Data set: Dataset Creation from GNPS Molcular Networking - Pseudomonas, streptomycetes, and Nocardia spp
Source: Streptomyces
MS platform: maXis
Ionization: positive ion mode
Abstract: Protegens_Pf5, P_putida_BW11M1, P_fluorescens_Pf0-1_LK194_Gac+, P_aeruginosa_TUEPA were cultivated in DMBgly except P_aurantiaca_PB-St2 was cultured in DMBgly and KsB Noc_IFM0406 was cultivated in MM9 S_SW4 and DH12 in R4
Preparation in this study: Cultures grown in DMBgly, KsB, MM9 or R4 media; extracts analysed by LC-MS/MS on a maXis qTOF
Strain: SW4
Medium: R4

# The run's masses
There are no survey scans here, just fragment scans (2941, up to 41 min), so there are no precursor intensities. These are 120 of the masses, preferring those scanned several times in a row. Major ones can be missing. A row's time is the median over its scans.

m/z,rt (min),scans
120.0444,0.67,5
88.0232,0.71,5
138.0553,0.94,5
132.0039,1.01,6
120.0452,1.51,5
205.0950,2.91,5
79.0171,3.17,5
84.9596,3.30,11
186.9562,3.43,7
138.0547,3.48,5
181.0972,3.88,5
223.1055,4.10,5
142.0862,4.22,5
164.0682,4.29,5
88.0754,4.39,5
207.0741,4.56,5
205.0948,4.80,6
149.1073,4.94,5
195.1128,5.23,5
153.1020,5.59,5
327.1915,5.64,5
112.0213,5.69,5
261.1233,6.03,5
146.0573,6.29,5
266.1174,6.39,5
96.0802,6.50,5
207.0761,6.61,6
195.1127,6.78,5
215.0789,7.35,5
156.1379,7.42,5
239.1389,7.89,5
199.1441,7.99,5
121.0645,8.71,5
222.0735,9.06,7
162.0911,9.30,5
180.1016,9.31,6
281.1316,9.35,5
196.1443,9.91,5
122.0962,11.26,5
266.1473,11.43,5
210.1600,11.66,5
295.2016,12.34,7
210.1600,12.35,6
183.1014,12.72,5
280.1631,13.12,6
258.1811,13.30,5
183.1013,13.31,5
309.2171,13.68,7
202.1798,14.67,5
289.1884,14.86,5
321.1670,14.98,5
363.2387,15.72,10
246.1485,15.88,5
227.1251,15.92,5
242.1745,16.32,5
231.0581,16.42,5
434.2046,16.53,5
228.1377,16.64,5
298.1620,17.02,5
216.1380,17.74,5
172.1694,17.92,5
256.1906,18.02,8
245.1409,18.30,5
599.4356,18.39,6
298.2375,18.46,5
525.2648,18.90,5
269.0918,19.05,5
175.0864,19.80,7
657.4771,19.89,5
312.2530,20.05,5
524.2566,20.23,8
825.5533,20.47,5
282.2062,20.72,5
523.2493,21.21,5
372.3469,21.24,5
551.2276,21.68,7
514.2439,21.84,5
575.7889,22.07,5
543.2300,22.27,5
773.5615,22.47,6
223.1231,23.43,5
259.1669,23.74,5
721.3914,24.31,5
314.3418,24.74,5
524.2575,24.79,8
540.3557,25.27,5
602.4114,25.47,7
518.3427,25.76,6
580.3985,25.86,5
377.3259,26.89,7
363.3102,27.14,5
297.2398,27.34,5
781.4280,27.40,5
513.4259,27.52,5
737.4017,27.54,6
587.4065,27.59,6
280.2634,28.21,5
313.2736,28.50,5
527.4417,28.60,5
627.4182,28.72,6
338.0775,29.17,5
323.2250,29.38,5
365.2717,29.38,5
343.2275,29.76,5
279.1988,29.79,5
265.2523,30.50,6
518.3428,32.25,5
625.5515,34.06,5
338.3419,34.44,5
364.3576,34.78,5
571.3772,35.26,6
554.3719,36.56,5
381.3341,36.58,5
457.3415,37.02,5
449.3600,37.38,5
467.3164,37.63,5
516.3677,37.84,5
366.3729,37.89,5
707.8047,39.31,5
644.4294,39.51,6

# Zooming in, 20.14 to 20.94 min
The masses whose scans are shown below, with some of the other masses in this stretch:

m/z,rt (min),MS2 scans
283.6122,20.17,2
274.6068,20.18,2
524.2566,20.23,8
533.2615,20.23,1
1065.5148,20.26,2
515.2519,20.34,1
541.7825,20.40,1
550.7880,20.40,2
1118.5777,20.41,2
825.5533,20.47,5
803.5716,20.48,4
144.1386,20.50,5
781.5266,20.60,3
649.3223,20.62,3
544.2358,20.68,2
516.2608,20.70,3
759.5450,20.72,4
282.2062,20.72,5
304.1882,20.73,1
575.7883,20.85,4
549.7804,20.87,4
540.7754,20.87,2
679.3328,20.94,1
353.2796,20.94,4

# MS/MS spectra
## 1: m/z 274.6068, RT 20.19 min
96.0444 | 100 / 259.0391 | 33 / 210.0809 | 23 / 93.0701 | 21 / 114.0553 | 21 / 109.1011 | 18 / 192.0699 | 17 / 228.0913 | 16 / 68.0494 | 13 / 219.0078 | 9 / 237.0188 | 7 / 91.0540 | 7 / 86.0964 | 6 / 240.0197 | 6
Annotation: Fragments with one fitting formula: 68.0494 C4H6N+. No formula scored well. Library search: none.

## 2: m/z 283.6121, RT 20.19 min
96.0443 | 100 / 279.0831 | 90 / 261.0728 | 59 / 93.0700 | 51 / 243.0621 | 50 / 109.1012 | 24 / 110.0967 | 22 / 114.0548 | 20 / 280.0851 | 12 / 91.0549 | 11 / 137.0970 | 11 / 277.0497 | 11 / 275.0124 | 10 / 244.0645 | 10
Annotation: No formula scored well. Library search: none.

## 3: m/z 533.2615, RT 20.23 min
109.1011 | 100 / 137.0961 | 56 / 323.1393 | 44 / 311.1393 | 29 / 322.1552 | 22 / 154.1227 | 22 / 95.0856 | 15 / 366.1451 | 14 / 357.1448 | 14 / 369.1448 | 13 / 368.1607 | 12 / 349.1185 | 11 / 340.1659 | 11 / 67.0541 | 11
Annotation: Best ion formula, uncertain: C29H36F3N2O4+.
Fragment ions:
- 369.1448 C26H19F2+
- 368.1607 C20H23F3O3+•
- 366.1451 C20H21F3O3+•
- 340.1659 C19H23F3O2+•
- 323.1393 C19H19N2O3+
- 322.1552 C19H21F3O+•
- 311.1393 C18H19N2O3+
- 154.1227 C9H16NO+
- 137.0961 C9H13O+
- 109.1011 C8H13+
- 95.0856 C7H11+
- 67.0541 C5H7+
Candidates for C29H35F3N2O4 [M+H]+, with the chance of each:
- CCOC(=O)C12CCC=C1N(CCC1=CCCCC1)C(=O)C(CC(=O)NCc1cccc(C(F)(F)F)c1)C2 0.21
- something else 0.79

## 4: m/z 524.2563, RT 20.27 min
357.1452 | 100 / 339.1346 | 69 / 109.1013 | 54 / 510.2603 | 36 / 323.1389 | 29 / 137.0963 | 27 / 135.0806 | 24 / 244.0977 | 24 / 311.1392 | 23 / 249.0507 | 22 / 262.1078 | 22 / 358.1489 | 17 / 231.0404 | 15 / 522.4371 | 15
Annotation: Fragments with one fitting formula: 137.0963 C9H13O+, 135.0806 C9H11O+, 109.1013 C8H13+. No formula scored well. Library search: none.

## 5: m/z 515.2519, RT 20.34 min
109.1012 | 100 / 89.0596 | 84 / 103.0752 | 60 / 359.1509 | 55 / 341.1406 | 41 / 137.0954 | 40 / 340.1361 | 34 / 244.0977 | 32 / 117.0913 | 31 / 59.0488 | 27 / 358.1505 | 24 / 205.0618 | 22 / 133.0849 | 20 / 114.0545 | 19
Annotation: Fragments with one fitting formula: 117.0913 C6H13O2+, 109.1012 C8H13+, 103.0752 C5H11O2+, 89.0596 C4H9O2+, 59.0488 C3H7O+. No formula scored well. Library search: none.

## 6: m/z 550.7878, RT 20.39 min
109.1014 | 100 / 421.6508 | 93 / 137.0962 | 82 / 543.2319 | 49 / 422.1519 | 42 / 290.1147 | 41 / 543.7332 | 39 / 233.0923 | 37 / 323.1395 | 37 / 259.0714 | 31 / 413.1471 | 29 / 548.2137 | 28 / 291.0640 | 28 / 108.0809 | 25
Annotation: Fragments with one fitting formula: 137.0962 C9H13O+, 109.1014 C8H13+, 108.0809 C7H10N+. No formula scored well. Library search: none.

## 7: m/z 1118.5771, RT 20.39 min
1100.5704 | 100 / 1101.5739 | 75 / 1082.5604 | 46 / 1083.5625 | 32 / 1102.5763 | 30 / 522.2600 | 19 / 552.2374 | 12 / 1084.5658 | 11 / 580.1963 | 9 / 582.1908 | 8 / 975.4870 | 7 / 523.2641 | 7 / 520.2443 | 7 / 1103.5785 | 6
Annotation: Neutral losses: H2O to 1100.5704, 2 H2O to 1082.5604. No formula scored well. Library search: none.

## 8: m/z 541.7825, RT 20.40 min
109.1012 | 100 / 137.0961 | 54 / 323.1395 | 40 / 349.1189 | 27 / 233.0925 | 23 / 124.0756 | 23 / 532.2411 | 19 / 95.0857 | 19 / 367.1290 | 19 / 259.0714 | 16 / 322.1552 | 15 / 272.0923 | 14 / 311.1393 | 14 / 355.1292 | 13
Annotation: Fragments with one fitting formula: 137.0961 C9H13O+, 124.0756 C7H10NO+, 109.1012 C8H13+, 95.0857 C7H11+. No formula scored well. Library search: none.

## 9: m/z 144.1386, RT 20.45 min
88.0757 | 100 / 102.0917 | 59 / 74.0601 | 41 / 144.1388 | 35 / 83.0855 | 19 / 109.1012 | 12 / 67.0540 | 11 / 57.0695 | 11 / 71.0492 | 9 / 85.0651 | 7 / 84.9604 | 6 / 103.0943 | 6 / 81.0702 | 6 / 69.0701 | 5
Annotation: Ion C8H18NO+, likely [M+H]+ of C8H17NO; structure open. Class: Fatty Acyls.
Fragment ions:
- 144.1388 C8H18NO+ precursor
- 109.1012 C8H13+ loss of H2O + NH3
- 102.0917 C5H12NO+ loss of C3H6
- 88.0757 C4H10NO+ loss of C4H8
- 85.0651 C5H9O+ loss of C3H9N
- 83.0855 C6H11+ loss of C2H7NO
- 81.0702 C6H9+
- 74.0601 C3H8NO+ loss of C5H10
- 71.0492 C4H7O+ loss of C4H11N
- 69.0701 C5H9+ loss of C3H9NO
- 67.0540 C5H7+
- 57.0695 C4H9+ loss of C4H9NO
Candidates for C8H17NO [M+H]+, with the chance of each:
- 6-methylheptanamide, CC(C)CCCCC(N)=O 0.05
- Octanamide, CCCCCCCC(N)=O 0.05
- something else 0.90

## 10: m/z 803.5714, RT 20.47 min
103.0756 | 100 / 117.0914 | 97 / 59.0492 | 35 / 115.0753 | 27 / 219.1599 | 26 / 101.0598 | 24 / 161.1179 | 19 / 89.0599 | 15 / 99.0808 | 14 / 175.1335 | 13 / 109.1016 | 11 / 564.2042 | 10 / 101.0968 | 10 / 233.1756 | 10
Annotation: Ion C40H83O15+, likely [M+H]+ of C40H82O15; structure open.
Fragment ions:
- 233.1756 C12H25O4+
- 219.1599 C11H23O4+
- 175.1335 C9H19O3+
- 161.1179 C8H17O3+
- 117.0914 C6H13O2+
- 115.0753 C6H11O2+
- 109.1016 C8H13+
- 103.0756 C5H11O2+
- 101.0968 C6H13O+
- 101.0598 C5H9O2+
- 99.0808 C6H11O+
- 89.0599 C4H9O2+
- 59.0492 C3H7O+

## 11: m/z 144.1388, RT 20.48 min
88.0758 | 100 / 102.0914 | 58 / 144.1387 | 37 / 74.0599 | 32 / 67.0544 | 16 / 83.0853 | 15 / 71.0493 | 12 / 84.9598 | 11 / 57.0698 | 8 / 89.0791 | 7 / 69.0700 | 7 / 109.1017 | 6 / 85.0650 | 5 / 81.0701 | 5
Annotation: Ion C8H18NO+, likely [M+H]+ of C8H17NO; structure open. Class: Fatty Acyls.
Fragment ions:
- 144.1387 C8H18NO+ precursor
- 109.1017 C8H13+ loss of H2O + NH3
- 102.0914 C5H12NO+ loss of C3H6
- 88.0758 C4H10NO+ loss of C4H8
- 85.0650 C5H9O+ loss of C3H9N
- 83.0853 C6H11+ loss of C2H7NO
- 81.0701 C6H9+
- 74.0599 C3H8NO+ loss of C5H10
- 71.0493 C4H7O+ loss of C4H11N
- 69.0700 C5H9+ loss of C3H9NO
- 67.0544 C5H7+
- 57.0698 C4H9+ loss of C4H9NO
Candidates for C8H17NO [M+H]+, with the chance of each:
- 6-methylheptanamide, CC(C)CCCCC(N)=O 0.05
- Octanamide, CCCCCCCC(N)=O 0.05
- something else 0.90

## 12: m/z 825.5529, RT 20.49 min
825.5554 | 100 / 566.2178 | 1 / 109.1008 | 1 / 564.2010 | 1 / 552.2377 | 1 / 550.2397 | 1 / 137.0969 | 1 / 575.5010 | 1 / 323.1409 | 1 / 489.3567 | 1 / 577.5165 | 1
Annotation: Appears at about the same time as scan 10, and the two masses fit one molecule, C40H82O15, as [M+H]+ there and [M+Na]+ here. So this ion is probably C40H82NaO15+.

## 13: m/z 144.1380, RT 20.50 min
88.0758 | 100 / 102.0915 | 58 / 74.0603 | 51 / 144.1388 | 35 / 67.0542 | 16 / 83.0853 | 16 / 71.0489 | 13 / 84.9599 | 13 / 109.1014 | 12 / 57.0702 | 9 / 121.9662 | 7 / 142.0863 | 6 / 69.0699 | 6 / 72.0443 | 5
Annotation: Ion C8H18NO+, likely [M+H]+ of C8H17NO; structure open. Class: Fatty Acyls.
Fragment ions:
- 144.1388 C8H18NO+ precursor
- 109.1014 C8H13+ loss of H2O + NH3
- 102.0915 C5H12NO+ loss of C3H6
- 88.0758 C4H10NO+ loss of C4H8
- 83.0853 C6H11+ loss of C2H7NO
- 74.0603 C3H8NO+ loss of C5H10
- 72.0443 C3H6NO+ loss of C5H12
- 71.0489 C4H7O+ loss of C4H11N
- 69.0699 C5H9+ loss of C3H9NO
- 67.0542 C5H7+
- 57.0702 C4H9+ loss of C4H9NO
Candidates for C8H17NO [M+H]+, with the chance of each:
- 6-methylheptanamide, CC(C)CCCCC(N)=O 0.05
- Octanamide, CCCCCCCC(N)=O 0.05
- something else 0.90

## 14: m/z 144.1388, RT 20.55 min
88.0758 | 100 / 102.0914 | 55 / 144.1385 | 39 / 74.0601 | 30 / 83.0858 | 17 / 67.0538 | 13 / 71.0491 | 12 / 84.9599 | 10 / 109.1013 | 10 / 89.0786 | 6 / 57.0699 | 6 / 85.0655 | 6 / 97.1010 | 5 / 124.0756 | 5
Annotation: Ion C8H18NO+, likely [M+H]+ of C8H17NO; structure open. Class: Fatty Acyls.
Fragment ions:
- 144.1385 C8H18NO+ precursor
- 109.1013 C8H13+ loss of H2O + NH3
- 102.0914 C5H12NO+ loss of C3H6
- 97.1010 C7H13+ loss of CH5NO
- 88.0758 C4H10NO+ loss of C4H8
- 85.0655 C5H9O+ loss of C3H9N
- 83.0858 C6H11+ loss of C2H7NO
- 74.0601 C3H8NO+ loss of C5H10
- 71.0491 C4H7O+ loss of C4H11N
- 67.0538 C5H7+
- 57.0699 C4H9+ loss of C4H9NO
Candidates for C8H17NO [M+H]+, with the chance of each:
- 6-methylheptanamide, CC(C)CCCCC(N)=O 0.05
- Octanamide, CCCCCCCC(N)=O 0.05
- something else 0.90

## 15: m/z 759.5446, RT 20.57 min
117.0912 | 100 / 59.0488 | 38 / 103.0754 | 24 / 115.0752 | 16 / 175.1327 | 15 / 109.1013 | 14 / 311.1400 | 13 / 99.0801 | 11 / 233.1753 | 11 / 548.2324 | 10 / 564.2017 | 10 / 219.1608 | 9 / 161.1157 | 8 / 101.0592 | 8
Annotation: Ion C38H79O14+, likely [M+H]+ of C38H78O14; structure open.
Fragment ions:
- 233.1753 C12H25O4+
- 175.1327 C9H19O3+
- 117.0912 C6H13O2+
- 115.0752 C6H11O2+
- 109.1013 C8H13+
- 103.0754 C5H11O2+
- 101.0592 C5H9O2+
- 99.0801 C6H11O+
- 59.0488 C3H7O+
Candidates for C38H78O14 [M+H]+, with the chance of each:
- CCOCC(O)COC(C)COC(C)COC(C)COC(C)COC(C)COC(C)COC(C)COC(C)COC(C)COC(C)COC(C)CO 0.13
- CC(CO)OCC(C)OCC(C)OCC(C)OCC(C)OCC(C)OCC(C)OCC(C)OCC(C)OCC(C)OCC(C)OCC(C)OCCO (in silico) 0.04
- something else 0.83

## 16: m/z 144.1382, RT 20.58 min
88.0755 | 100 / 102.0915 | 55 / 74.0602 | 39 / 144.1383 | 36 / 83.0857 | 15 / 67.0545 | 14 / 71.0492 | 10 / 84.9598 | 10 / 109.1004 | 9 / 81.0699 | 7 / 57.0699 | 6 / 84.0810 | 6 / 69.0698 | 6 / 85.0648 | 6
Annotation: Ion C8H18NO+, likely [M+H]+ of C8H17NO; structure open. Class: Fatty Acyls.
Fragment ions:
- 144.1383 C8H18NO+ precursor
- 109.1004 C8H13+ loss of H2O + NH3
- 102.0915 C5H12NO+ loss of C3H6
- 88.0755 C4H10NO+ loss of C4H8
- 85.0648 C5H9O+ loss of C3H9N
- 84.0810 C5H10N+ loss of C3H8O
- 83.0857 C6H11+ loss of C2H7NO
- 81.0699 C6H9+
- 74.0602 C3H8NO+ loss of C5H10
- 71.0492 C4H7O+ loss of C4H11N
- 69.0698 C5H9+ loss of C3H9NO
- 67.0545 C5H7+
- 57.0699 C4H9+ loss of C4H9NO
Candidates for C8H17NO [M+H]+, with the chance of each:
- 6-methylheptanamide, CC(C)CCCCC(N)=O 0.05
- Octanamide, CCCCCCCC(N)=O 0.05
- something else 0.90

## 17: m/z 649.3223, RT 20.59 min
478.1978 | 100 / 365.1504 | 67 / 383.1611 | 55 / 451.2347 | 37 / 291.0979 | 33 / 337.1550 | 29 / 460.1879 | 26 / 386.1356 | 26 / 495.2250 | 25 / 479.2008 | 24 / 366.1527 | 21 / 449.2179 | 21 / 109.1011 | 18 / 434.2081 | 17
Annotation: Ion C35H45N4O8+, likely [M+H]+ of C35H44N4O8; structure open.
Fragment ions:
- 495.2250 C26H31N4O6+ loss of C9H14O2
- 478.1978 C26H28N3O6+ loss of C9H17NO2
- 460.1879 C26H26N3O5+ loss of C9H19NO3
- 434.2081 C25H28N3O4+
- 386.1356 C19H20N3O6+
- 383.1611 C21H23N2O5+
- 365.1504 C21H21N2O4+
- 337.1550 C20H21N2O3+
- 291.0979 C14H15N2O5+
- 109.1011 C8H13+

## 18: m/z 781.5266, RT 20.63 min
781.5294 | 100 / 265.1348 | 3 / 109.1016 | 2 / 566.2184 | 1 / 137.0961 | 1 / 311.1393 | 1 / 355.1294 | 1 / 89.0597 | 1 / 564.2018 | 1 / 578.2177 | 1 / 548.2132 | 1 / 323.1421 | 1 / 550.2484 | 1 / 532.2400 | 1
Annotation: Best ion formula, uncertain: C38H78NaO14+. This ion alone may not settle the call.

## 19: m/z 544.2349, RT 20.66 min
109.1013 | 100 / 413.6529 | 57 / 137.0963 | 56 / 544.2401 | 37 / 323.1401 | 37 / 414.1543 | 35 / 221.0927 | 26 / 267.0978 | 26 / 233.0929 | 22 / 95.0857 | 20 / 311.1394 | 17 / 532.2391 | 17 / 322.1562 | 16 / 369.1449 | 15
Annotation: Fragments with one fitting formula: 137.0963 C9H13O+, 109.1013 C8H13+, 95.0857 C7H11+. No formula scored well. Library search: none.

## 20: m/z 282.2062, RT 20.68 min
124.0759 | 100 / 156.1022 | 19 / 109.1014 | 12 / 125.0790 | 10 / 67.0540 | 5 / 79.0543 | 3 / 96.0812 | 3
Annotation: Ion C16H28NO3+, likely [M+H]+ of C16H27NO3; structure open.
Fragment ions:
- 156.1022 C8H14NO2+ loss of C8H14O
- 124.0759 C7H10NO+ loss of C9H18O2
- 109.1014 C8H13+ loss of C8H15NO3
- 67.0540 C5H7+

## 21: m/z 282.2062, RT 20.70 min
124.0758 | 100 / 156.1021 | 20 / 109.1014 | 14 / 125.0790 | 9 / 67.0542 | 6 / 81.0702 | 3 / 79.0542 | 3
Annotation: Ion C16H28NO3+, likely [M+H]+ of C16H27NO3; structure open.
Fragment ions:
- 156.1021 C8H14NO2+ loss of C8H14O
- 124.0758 C7H10NO+ loss of C9H18O2
- 109.1014 C8H13+ loss of C8H15NO3
- 67.0542 C5H7+

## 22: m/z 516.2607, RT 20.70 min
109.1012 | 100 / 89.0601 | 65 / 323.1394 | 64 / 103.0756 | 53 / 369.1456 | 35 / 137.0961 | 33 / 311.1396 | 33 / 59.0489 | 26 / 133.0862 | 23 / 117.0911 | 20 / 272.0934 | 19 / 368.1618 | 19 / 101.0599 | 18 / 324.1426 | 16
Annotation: Fragments with one fitting formula: 137.0961 C9H13O+, 133.0862 C6H13O3+, 117.0911 C6H13O2+, 109.1012 C8H13+, 103.0756 C5H11O2+, 101.0599 C5H9O2+, 89.0601 C4H9O2+, 59.0489 C3H7O+. No formula scored well. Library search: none.

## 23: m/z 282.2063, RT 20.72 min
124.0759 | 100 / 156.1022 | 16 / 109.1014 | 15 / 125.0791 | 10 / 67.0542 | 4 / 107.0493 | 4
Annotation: Ion C16H28NO3+, likely [M+H]+ of C16H27NO3; structure open.
Fragment ions:
- 156.1022 C8H14NO2+ loss of C8H14O
- 124.0759 C7H10NO+ loss of C9H18O2
- 109.1014 C8H13+ loss of C8H15NO3
- 67.0542 C5H7+

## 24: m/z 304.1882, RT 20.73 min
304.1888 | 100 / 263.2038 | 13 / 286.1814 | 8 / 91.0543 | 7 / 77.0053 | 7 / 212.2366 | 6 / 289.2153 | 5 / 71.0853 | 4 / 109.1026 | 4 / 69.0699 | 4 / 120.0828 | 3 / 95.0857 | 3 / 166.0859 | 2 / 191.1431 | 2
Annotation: Appears at about the same time as scan 20, and the two masses fit one molecule, C16H27NO3, as [M+H]+ there and [M+Na]+ here. So this ion is probably C16H27NNaO3+.

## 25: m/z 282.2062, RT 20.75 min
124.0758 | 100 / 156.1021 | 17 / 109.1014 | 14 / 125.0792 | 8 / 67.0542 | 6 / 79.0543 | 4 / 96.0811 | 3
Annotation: Ion C16H28NO3+, likely [M+H]+ of C16H27NO3; structure open.
Fragment ions:
- 156.1021 C8H14NO2+ loss of C8H14O
- 124.0758 C7H10NO+ loss of C9H18O2
- 109.1014 C8H13+ loss of C8H15NO3
- 67.0542 C5H7+

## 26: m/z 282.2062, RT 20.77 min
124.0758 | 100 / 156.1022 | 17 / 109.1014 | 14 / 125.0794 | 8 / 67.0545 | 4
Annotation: Ion C16H28NO3+, likely [M+H]+ of C16H27NO3; structure open.
Fragment ions:
- 156.1022 C8H14NO2+ loss of C8H14O
- 124.0758 C7H10NO+ loss of C9H18O2
- 109.1014 C8H13+ loss of C8H15NO3
- 67.0545 C5H7+

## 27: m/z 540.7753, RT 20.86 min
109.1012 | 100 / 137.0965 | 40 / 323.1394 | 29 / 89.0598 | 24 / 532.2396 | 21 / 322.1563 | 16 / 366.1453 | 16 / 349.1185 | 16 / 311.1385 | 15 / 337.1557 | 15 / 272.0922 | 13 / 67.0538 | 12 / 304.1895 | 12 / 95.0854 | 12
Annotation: Fragments with one fitting formula: 137.0965 C9H13O+, 109.1012 C8H13+, 95.0854 C7H11+, 89.0598 C4H9O2+, 67.0538 C5H7+. No formula scored well. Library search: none.

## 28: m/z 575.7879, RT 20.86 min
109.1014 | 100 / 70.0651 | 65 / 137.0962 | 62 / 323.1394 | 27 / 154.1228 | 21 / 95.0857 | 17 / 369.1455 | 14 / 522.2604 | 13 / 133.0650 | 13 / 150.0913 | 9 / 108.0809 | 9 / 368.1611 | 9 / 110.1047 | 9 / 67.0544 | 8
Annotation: Fragments with one fitting formula: 154.1228 C9H16NO+, 150.0913 C9H12NO+, 137.0962 C9H13O+, 109.1014 C8H13+, 108.0809 C7H10N+, 95.0857 C7H11+, 70.0651 C4H8N+, 67.0544 C5H7+. No formula scored well. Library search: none.

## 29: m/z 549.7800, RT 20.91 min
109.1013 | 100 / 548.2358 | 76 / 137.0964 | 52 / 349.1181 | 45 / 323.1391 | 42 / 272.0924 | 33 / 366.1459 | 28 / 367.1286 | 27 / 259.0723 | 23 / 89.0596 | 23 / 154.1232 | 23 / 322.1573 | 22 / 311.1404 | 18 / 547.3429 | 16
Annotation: Fragments with one fitting formula: 154.1232 C9H16NO+, 137.0964 C9H13O+, 109.1013 C8H13+, 89.0596 C4H9O2+. No formula scored well. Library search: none.

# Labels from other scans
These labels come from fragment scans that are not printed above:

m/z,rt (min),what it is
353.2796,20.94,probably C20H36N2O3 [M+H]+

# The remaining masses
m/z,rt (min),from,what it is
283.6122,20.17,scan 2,unknown
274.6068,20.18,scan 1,unknown
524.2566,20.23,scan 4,unknown
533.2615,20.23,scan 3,tentatively C29H36F3N2O4+
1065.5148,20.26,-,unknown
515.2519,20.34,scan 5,unknown
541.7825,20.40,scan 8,unknown
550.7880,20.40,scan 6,unknown
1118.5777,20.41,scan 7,unknown
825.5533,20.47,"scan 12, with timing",probably [M+Na]+ of the molecule that gives 803.5716 (C40H82O15)
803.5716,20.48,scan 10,probably C40H82O15 [M+H]+
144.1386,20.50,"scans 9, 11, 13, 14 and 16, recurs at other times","probably C8H17NO [M+H]+ (perhaps background, or a peak's tail)"
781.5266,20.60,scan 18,tentatively C38H78NaO14+
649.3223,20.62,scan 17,probably C35H44N4O8 [M+H]+
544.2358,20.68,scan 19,unknown
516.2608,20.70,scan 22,unknown
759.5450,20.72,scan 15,probably C38H78O14 [M+H]+
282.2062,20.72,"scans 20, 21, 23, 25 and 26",probably C16H27NO3 [M+H]+
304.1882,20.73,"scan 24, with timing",probably [M+Na]+ of the molecule that gives 282.2062 (C16H27NO3)
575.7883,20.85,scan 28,unknown
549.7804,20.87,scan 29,unknown
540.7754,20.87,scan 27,unknown
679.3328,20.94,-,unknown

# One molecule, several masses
- At 20.48 min, 2 masses probably come from one molecule, C40H82O15: 803.5716 [M+H]+ and 825.5533 [M+Na]+.
- At 20.72 min, 2 masses probably come from one molecule, C16H27NO3: 282.2062 [M+H]+ and 304.1882 [M+Na]+.